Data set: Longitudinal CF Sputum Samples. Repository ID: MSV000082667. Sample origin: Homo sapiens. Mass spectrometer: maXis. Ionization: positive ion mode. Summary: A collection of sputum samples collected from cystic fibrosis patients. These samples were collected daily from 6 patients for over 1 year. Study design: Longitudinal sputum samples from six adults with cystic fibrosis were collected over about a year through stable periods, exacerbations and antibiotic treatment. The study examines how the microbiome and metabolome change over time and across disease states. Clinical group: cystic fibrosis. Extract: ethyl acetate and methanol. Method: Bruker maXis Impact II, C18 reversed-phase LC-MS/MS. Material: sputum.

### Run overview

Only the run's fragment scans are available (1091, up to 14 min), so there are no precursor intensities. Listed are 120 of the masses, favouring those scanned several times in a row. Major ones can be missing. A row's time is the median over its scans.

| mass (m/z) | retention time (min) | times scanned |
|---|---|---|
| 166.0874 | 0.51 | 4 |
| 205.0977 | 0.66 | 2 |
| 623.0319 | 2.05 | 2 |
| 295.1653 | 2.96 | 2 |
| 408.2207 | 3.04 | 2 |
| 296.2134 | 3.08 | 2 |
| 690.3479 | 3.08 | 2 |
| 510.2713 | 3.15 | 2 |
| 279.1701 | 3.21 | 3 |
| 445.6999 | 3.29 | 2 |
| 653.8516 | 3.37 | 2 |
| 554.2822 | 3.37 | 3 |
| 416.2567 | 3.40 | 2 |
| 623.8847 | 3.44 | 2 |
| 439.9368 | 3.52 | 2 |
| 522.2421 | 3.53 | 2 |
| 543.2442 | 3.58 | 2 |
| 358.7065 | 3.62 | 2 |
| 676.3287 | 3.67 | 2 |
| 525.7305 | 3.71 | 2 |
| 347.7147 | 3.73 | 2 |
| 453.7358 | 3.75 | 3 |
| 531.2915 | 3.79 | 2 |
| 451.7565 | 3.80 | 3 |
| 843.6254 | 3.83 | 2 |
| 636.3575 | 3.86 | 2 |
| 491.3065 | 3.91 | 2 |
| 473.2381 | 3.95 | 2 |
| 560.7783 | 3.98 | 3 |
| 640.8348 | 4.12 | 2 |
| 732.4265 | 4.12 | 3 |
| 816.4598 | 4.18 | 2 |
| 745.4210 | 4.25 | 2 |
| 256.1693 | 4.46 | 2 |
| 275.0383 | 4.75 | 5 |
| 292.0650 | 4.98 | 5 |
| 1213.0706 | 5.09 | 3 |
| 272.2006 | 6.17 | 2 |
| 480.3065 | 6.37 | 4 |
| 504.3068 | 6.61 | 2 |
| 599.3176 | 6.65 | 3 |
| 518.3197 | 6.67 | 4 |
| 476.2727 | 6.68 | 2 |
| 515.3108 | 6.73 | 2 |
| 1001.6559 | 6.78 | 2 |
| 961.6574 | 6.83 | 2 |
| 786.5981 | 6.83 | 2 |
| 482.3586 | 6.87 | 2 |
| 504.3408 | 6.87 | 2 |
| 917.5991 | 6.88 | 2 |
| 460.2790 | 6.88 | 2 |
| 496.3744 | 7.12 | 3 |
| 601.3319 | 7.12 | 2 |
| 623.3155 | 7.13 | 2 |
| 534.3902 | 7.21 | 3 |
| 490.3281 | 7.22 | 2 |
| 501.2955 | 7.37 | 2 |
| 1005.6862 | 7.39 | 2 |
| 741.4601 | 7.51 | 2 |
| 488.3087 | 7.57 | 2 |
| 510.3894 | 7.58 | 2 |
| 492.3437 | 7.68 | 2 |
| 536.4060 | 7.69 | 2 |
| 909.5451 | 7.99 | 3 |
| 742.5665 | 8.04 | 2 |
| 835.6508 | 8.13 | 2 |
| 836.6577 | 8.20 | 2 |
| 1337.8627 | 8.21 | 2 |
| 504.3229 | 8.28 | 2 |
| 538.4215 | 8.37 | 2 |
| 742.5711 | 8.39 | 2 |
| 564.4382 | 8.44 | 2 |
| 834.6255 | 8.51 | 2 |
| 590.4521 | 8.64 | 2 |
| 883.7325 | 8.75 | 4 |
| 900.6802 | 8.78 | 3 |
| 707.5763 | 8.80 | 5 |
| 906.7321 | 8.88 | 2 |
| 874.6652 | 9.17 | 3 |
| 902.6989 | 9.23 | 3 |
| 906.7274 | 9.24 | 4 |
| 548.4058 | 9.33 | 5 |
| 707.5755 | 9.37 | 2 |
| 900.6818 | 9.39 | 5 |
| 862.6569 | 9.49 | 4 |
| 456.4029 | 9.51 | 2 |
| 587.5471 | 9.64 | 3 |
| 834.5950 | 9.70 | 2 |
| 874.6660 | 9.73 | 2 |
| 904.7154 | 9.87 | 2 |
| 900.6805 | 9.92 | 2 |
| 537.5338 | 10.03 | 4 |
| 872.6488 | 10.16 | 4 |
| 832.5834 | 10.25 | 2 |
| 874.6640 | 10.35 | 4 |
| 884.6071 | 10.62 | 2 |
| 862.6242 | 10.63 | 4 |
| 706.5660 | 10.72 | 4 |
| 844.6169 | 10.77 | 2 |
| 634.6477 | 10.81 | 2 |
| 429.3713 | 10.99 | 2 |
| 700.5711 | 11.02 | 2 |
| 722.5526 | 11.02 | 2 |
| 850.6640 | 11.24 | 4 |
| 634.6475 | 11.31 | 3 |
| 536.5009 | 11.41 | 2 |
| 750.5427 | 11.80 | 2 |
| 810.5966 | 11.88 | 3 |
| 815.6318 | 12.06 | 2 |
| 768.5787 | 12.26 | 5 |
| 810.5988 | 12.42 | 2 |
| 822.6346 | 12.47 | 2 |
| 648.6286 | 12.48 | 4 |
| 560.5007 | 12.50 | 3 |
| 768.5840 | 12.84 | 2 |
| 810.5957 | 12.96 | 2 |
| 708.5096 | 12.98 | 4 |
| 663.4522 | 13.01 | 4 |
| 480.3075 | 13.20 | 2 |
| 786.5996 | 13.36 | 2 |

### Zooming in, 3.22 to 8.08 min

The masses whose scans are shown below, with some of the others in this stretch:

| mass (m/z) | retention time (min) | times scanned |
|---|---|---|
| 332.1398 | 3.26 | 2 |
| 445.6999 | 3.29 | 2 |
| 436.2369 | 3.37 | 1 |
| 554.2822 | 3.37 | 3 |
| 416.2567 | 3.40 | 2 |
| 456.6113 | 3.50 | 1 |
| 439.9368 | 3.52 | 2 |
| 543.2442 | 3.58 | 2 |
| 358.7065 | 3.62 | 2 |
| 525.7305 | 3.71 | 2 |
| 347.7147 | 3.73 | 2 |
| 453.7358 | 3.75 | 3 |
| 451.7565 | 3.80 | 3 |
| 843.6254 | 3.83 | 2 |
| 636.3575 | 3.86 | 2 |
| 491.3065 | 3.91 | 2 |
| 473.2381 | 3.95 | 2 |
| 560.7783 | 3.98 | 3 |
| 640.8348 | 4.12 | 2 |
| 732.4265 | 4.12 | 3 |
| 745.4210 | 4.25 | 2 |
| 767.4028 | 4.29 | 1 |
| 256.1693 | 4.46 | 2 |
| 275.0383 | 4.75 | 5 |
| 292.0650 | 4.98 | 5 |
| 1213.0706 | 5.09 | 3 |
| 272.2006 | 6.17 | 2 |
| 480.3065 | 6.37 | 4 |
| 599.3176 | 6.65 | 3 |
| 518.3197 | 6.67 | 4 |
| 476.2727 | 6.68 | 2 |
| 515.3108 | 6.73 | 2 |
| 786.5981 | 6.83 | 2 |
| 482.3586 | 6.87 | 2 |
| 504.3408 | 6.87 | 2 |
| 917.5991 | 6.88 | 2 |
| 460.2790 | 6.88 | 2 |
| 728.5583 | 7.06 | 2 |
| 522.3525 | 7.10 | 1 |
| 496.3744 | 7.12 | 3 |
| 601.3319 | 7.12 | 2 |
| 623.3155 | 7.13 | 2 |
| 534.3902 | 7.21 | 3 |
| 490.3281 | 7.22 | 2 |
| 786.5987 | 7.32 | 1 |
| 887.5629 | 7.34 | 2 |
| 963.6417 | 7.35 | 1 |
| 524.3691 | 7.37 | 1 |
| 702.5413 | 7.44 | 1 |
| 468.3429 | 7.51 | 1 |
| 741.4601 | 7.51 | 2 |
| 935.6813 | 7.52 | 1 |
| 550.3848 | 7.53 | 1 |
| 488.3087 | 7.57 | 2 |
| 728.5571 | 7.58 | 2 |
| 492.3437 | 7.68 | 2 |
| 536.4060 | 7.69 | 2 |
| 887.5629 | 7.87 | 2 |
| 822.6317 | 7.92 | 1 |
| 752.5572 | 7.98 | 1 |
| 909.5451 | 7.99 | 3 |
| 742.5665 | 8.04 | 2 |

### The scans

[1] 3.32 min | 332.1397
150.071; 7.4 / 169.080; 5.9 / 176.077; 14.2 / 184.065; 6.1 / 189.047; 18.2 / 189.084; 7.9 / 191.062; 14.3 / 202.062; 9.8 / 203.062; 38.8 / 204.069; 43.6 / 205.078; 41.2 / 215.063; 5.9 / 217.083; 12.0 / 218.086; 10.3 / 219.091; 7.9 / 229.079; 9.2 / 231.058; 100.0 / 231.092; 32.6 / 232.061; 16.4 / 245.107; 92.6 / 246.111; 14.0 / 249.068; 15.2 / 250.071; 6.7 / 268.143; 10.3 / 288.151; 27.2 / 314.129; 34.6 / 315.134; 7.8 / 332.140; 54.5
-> Ion formula C17H19FN3O3+; adduct and structure open. (p = 1.00). Class: Quinolines and derivatives.
Peaks:
332.140 C17H19FN3O3+ (precursor)
314.129 C17H17FN3O2+ (H2O lost)
288.151 C16H19FN3O+ (CO2 lost)
249.068 C12H10FN2O3+ (C5H9N lost)
245.107 C17H13N2+
231.058 C12H8FN2O2+
219.091 C15H11N2+
215.063 C12H8FN2O+
191.062 C10H8FN2O+
189.084 C11H10FN2+
189.047 C10H6FN2O+
150.071 C9H9FN+

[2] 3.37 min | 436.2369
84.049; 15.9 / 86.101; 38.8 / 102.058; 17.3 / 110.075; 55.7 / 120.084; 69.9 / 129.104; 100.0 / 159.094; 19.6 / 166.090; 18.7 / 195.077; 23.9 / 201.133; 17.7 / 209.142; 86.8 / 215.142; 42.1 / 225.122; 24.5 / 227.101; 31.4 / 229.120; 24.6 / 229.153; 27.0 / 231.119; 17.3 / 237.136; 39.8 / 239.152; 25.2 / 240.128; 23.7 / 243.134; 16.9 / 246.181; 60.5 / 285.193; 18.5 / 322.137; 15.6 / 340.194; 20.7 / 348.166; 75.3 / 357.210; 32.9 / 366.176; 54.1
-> Fragments with one fitting formula: 129.104 C6H13N2O+.

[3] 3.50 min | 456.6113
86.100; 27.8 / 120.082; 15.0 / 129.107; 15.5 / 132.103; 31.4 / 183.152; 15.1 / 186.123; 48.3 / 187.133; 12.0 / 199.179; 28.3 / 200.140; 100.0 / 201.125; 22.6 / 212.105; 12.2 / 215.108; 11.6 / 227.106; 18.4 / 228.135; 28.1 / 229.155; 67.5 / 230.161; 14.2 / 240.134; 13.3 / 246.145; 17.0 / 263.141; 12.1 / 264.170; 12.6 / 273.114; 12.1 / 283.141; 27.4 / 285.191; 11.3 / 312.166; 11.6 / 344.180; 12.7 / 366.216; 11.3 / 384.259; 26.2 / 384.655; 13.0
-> Fragments with one fitting formula: 132.103 C6H14NO2+, 120.082 C8H10N+.

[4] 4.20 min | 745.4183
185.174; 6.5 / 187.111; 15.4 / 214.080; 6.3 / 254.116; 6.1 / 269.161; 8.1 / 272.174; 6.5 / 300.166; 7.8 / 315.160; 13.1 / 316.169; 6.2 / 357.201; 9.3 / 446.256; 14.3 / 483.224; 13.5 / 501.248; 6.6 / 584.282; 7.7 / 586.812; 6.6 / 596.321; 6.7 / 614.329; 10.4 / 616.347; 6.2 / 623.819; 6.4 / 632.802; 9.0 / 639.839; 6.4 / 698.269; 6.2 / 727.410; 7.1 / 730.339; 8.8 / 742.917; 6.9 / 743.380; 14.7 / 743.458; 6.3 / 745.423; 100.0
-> Best ion formula, uncertain: C36H57N8O9+. A better scan would help confirm this. (p = 0.51).
Peaks:
745.423 C36H57N8O9+ (precursor)
614.329 C30H44N7O7+
584.282 C28H38N7O7+
483.224 C25H31N4O6+
254.116 C12H12N7+
187.111 C11H13N3+•

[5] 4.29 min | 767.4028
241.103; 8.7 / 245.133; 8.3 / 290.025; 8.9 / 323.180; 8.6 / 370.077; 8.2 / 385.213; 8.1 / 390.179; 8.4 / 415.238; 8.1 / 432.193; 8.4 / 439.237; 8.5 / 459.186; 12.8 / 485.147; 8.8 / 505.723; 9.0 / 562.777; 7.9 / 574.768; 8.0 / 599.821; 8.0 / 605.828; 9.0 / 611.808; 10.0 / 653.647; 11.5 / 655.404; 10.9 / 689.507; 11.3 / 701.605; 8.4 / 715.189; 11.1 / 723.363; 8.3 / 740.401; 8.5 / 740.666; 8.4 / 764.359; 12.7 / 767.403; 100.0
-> Ion C36H56N8NaO9+, likely [M+Na]+ of C36H56N8O9; structure open. (p = 0.90). Class: Polypeptides. Another ion of the same compound would help confirm this.
Peaks:
767.403 C36H56N8NaO9+ (precursor)
740.401 C35H55N7NaO9+ (HCN lost)
723.363 C34H50N7NaO9+•
485.147 C23H23N3O9+•

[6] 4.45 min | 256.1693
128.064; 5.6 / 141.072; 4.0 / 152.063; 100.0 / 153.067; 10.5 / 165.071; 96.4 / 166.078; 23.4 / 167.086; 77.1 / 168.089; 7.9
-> Ion formula C17H22NO+; adduct and structure open. (p = 1.00). Class: Benzene and substituted derivatives.
Peaks:
167.086 C13H11+ (C4H11NO lost)
166.078 C13H10+•
152.063 C12H8+•

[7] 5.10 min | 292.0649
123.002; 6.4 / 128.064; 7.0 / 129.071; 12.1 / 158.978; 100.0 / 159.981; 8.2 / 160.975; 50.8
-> Ion formula C16H16Cl2N+; adduct and structure open. (p = 1.00). Class: Tetralins.
Peaks:
158.978 C7H5Cl2+
129.071 C10H9+

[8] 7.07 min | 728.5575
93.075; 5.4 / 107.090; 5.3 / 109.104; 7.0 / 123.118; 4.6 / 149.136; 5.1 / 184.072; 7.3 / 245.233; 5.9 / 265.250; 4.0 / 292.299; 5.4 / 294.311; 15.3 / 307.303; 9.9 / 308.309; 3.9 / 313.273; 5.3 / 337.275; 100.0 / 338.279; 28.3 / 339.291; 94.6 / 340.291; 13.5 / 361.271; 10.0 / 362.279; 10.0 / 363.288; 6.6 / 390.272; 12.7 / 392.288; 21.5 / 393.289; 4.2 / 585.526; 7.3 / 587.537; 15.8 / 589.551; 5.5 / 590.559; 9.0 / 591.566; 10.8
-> Ion formula C41H79NO7P+; adduct and structure open. (p = 0.98). Class: Glycerophospholipids.
Peaks:
585.526 C39H69O3+
363.288 C23H39O3+
339.291 C21H39O3+
337.275 C21H37O3+
313.273 C19H37O3+
292.299 C20H38N+
123.118 C9H15+

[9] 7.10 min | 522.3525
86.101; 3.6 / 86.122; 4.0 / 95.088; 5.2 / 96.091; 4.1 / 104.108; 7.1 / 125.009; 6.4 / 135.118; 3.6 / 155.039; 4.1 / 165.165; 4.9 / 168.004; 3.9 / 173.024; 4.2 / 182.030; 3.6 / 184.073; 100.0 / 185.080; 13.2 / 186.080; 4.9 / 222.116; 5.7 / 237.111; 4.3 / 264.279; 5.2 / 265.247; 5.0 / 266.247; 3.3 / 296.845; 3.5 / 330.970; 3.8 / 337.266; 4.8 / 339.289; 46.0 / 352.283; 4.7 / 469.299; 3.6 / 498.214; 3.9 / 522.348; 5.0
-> Lipid: LPC 18:1 (C26H52NO7P, [M+H]+).
Peaks:
339.289 C21H39O3+
165.165 C12H21+
104.108 C5H14NO+

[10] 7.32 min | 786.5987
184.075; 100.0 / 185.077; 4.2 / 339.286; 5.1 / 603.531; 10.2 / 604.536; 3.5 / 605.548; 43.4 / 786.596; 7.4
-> Level 3: PC 36:2 | C44H84NO8P | [M+H]+. Sum composition; the individual chains are not resolved.

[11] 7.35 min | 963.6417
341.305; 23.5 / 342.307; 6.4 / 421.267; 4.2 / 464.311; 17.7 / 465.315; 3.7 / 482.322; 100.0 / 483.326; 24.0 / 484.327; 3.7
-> Ion formula C46H97N2O14P2+; adduct and structure open. (p = 0.95). Class: Glycerophospholipids.
Peaks:
341.305 C21H41O3+

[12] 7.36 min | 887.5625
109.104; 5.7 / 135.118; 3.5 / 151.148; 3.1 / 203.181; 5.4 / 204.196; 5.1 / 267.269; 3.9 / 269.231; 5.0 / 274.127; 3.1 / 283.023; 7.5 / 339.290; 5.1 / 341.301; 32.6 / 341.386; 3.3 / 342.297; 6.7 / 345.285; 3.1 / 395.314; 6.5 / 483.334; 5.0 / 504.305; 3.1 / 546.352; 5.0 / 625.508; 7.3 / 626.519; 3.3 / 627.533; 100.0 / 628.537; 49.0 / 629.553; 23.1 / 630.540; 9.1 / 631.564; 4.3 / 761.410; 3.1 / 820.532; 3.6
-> Ion C47H84O13P+, likely [M+H]+ of C47H83O13P; structure open. (p = 0.93). Class: Glycerophospholipids.
Peaks:
631.564 C41H75O4+
629.553 C41H73O4+
627.533 C41H71O4+
625.508 C37H69O7+
483.334 C27H47O7+
339.290 C21H39O3+
203.181 C15H23+

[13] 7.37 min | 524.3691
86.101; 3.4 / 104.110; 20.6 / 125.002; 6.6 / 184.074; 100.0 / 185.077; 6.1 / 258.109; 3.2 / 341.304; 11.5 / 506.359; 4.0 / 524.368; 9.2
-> [M+H]+ of LPC 18:0, C26H54NO7P; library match, given at the level the spectrum supports. Class: lysophosphatidylcholine.
Peaks:
524.368 C26H55NO7P+ (precursor)
506.359 C26H53NO6P+ (H2O lost)
341.304 C21H41O3+
258.109 C8H21NO6P+

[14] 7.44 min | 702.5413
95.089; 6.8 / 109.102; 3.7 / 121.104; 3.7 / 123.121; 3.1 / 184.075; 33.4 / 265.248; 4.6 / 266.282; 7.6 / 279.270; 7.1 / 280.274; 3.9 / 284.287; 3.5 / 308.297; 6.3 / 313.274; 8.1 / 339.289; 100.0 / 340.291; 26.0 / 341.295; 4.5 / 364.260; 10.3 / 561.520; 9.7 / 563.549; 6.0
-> Ion formula C39H77NO7P+; adduct and structure open. (p = 1.00). Class: Glycerophospholipids.
Peaks:
364.260 C18H39NO4P+
339.289 C21H39O3+
313.274 C19H37O3+
308.297 C20H38NO+
279.270 C19H35O+

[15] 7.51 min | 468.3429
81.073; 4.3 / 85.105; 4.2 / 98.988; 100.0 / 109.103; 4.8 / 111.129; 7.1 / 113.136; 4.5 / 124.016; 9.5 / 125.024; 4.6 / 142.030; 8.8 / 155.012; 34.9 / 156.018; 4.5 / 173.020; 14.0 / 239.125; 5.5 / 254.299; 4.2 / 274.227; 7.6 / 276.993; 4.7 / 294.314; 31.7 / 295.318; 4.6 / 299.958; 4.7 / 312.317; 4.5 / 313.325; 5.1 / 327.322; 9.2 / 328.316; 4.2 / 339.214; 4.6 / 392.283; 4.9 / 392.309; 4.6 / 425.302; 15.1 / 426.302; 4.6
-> Probably LPE O-18:0, C23H50NO6P, as [M+H]+. A better scan would help confirm this. (p = 0.78).
Peaks:
425.302 C21H46O6P+ (C2H5N lost)
155.012 C3H8O5P+
125.024 C6H5O3+
124.016 C2H7NO3P+

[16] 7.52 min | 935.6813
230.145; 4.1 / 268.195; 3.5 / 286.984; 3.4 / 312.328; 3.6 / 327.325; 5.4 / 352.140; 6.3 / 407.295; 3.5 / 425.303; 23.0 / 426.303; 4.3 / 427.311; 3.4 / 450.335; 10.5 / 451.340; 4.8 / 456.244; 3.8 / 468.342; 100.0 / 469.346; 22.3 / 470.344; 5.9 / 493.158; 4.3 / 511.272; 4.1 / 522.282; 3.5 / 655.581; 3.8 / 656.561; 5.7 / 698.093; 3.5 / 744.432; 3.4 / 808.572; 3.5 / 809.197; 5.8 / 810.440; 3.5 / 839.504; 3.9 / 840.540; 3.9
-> Elutes with scan 15, and the two masses fit one molecule, C23H50NO6P, as [M+H]+ there and [2M+H]+ here. So this ion is probably C46H101N2O12P2+.
Peaks:
426.303 C27H40NO3+
327.325 C21H43O2+

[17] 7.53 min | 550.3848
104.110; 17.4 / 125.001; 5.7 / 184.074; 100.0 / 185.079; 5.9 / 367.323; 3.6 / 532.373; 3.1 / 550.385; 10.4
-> Lipid LPC 20:1 (C28H56NO7P, [M+H]+); chains and positions are not fixed. (p = 1.00)

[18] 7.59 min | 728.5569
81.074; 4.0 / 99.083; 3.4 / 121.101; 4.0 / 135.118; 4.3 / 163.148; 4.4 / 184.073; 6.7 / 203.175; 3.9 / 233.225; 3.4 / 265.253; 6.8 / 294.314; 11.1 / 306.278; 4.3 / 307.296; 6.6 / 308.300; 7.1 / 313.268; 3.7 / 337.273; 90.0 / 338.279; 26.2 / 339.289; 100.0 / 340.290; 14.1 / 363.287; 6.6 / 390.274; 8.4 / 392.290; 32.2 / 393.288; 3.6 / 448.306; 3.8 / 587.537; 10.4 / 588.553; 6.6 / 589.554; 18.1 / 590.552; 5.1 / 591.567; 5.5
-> Ion formula C41H79NO7P+; adduct and structure open. (p = 1.00). Class: Glycerophospholipids.
Peaks:
590.552 C38H72NO3+
589.554 C39H73O3+
588.553 C35H75NO3P+
339.289 C21H39O3+
337.273 C21H37O3+
306.278 C20H36NO+
265.253 C18H33O+
163.148 C12H19+
135.118 C10H15+
121.101 C9H13+

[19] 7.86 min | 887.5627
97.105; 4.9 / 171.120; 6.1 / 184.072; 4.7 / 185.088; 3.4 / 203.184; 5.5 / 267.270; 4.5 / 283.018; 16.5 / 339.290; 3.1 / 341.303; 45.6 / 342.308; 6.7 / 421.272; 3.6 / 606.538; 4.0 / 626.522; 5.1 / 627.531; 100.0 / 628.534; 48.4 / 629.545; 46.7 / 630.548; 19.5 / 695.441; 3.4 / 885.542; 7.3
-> Ion C47H84O13P+, likely [M+H]+ of C47H83O13P; structure open. (p = 0.95). Class: Glycerophospholipids.
Peaks:
267.270 C18H35O+

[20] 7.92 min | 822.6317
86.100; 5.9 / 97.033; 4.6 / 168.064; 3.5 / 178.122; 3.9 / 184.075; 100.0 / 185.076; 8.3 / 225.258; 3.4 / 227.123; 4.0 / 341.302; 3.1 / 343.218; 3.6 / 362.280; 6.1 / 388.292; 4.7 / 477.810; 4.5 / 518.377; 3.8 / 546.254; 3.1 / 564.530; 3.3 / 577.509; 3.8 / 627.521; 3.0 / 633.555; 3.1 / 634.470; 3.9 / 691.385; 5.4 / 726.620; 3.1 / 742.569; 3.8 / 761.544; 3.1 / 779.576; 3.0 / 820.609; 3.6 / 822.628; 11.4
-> Lipid: PC O-40:5 (C48H88NO7P, [M+H]+).

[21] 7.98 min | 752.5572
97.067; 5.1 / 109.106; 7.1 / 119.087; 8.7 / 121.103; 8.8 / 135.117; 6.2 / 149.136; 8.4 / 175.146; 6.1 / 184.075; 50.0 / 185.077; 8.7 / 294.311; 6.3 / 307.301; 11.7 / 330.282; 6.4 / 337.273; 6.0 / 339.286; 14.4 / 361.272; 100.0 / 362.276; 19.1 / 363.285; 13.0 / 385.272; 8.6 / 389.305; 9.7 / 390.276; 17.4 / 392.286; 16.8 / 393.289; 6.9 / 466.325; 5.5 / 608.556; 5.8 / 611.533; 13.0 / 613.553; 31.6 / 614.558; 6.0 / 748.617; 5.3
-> Ion formula C43H79NO7P+; adduct and structure open. (p = 0.99). Class: Glycerophospholipids.
Peaks:
613.553 C41H73O3+
390.276 C20H41NO4P+
389.305 C25H41O3+
385.272 C18H42O6P+
361.272 C23H37O3+
337.273 C21H37O3+
307.301 C21H39O+
135.117 C10H15+
119.087 C9H11+

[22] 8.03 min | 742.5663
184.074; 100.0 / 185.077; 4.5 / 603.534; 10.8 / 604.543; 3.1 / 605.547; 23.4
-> Ion C42H81NO7P+, likely [M+H]+ of C42H80NO7P; structure open. (p = 0.92).
Peaks:
603.534 C39H71O4+

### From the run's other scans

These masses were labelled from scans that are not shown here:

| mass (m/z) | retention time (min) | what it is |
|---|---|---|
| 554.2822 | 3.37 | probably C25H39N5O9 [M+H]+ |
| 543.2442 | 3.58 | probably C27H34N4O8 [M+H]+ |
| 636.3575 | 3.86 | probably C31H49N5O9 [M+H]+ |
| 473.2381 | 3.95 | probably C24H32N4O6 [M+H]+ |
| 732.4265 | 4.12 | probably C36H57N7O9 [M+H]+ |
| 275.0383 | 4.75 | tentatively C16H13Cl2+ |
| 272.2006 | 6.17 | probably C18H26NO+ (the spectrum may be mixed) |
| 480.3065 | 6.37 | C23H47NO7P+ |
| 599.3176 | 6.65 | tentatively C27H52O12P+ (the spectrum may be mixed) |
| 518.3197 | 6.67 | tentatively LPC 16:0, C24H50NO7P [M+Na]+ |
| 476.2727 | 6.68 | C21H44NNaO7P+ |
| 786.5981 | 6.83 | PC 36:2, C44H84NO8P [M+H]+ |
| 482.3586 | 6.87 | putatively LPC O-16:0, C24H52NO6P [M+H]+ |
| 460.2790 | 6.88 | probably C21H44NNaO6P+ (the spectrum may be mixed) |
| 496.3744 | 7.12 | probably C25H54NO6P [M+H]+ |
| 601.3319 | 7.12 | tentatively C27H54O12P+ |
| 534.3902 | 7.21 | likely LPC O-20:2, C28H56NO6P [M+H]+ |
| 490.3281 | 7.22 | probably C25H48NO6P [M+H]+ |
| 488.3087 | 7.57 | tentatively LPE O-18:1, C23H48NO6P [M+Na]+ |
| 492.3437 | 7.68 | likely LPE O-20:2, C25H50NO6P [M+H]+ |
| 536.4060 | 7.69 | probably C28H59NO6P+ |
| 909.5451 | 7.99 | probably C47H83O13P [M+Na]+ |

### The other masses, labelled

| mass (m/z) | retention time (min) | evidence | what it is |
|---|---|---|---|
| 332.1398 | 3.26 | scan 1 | C17H19FN3O3+ |
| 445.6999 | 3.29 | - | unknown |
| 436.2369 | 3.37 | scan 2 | unknown |
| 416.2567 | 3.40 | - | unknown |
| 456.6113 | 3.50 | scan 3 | unknown |
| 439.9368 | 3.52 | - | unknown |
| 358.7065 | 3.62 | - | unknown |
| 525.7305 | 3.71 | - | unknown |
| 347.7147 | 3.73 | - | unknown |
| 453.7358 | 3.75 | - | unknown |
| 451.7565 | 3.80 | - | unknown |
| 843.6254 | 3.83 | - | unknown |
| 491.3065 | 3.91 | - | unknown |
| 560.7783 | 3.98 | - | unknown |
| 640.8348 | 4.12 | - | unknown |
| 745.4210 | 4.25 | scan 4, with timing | probably [M+H]+ of the molecule that gives 767.4028 (C36H56N8O9) |
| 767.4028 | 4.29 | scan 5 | probably C36H56N8O9 [M+Na]+ |
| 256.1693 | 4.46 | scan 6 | C17H22NO+ |
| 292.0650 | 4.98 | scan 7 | C16H16Cl2N+ |
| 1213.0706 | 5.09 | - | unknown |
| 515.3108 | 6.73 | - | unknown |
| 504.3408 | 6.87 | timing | probably [M+Na]+ of the molecule that gives 482.3586 (putatively LPC O-16:0) |
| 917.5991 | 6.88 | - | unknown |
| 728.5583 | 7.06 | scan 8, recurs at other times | C41H79NO7P+ (perhaps background, or a peak's tail) |
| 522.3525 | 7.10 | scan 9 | LPC 18:1, C26H52NO7P [M+H]+ |
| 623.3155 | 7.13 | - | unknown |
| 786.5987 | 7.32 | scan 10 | PC 36:2, C44H84NO8P [M+H]+ |
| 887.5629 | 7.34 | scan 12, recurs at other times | probably C47H83O13P [M+H]+ (perhaps background, or a peak's tail) |
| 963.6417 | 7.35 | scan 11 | C46H97N2O14P2+ |
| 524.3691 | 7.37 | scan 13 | putatively LPC 18:0, C26H54NO7P [M+H]+ |
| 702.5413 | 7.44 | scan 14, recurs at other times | C39H77NO7P+ (perhaps background, or a peak's tail) |
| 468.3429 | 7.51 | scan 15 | likely LPE O-18:0, C23H50NO6P [M+H]+ |
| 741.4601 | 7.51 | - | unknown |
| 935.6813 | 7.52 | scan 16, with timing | probably [2M+H]+ of the molecule that gives 468.3429 (likely LPE O-18:0) |
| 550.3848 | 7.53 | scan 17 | LPC 20:1, C28H56NO7P [M+H]+ |
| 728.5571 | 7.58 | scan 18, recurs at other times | C41H79NO7P+ (perhaps background, or a peak's tail) |
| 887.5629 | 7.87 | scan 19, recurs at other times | probably C47H83O13P [M+H]+ (perhaps background, or a peak's tail) |
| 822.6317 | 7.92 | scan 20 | PC O-40:5, C48H88NO7P [M+H]+ |
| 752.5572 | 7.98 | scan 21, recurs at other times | C43H79NO7P+ (perhaps background, or a peak's tail) |
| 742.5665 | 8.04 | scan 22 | probably C42H80NO7P [M+H]+ |

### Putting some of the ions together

- At 4.29 min, 2 masses probably come from one molecule, C36H56N8O9: 767.4028 [M+Na]+ and 745.4210 [M+H]+.
- At 6.87 min, 2 masses probably come from one molecule, putatively LPC O-16:0 (C24H52NO6P): 482.3586 [M+H]+ and 504.3408 [M+Na]+.
- At 7.51 min, 2 masses probably come from one molecule, likely LPE O-18:0 (C23H50NO6P): 468.3429 [M+H]+ and 935.6813 [2M+H]+.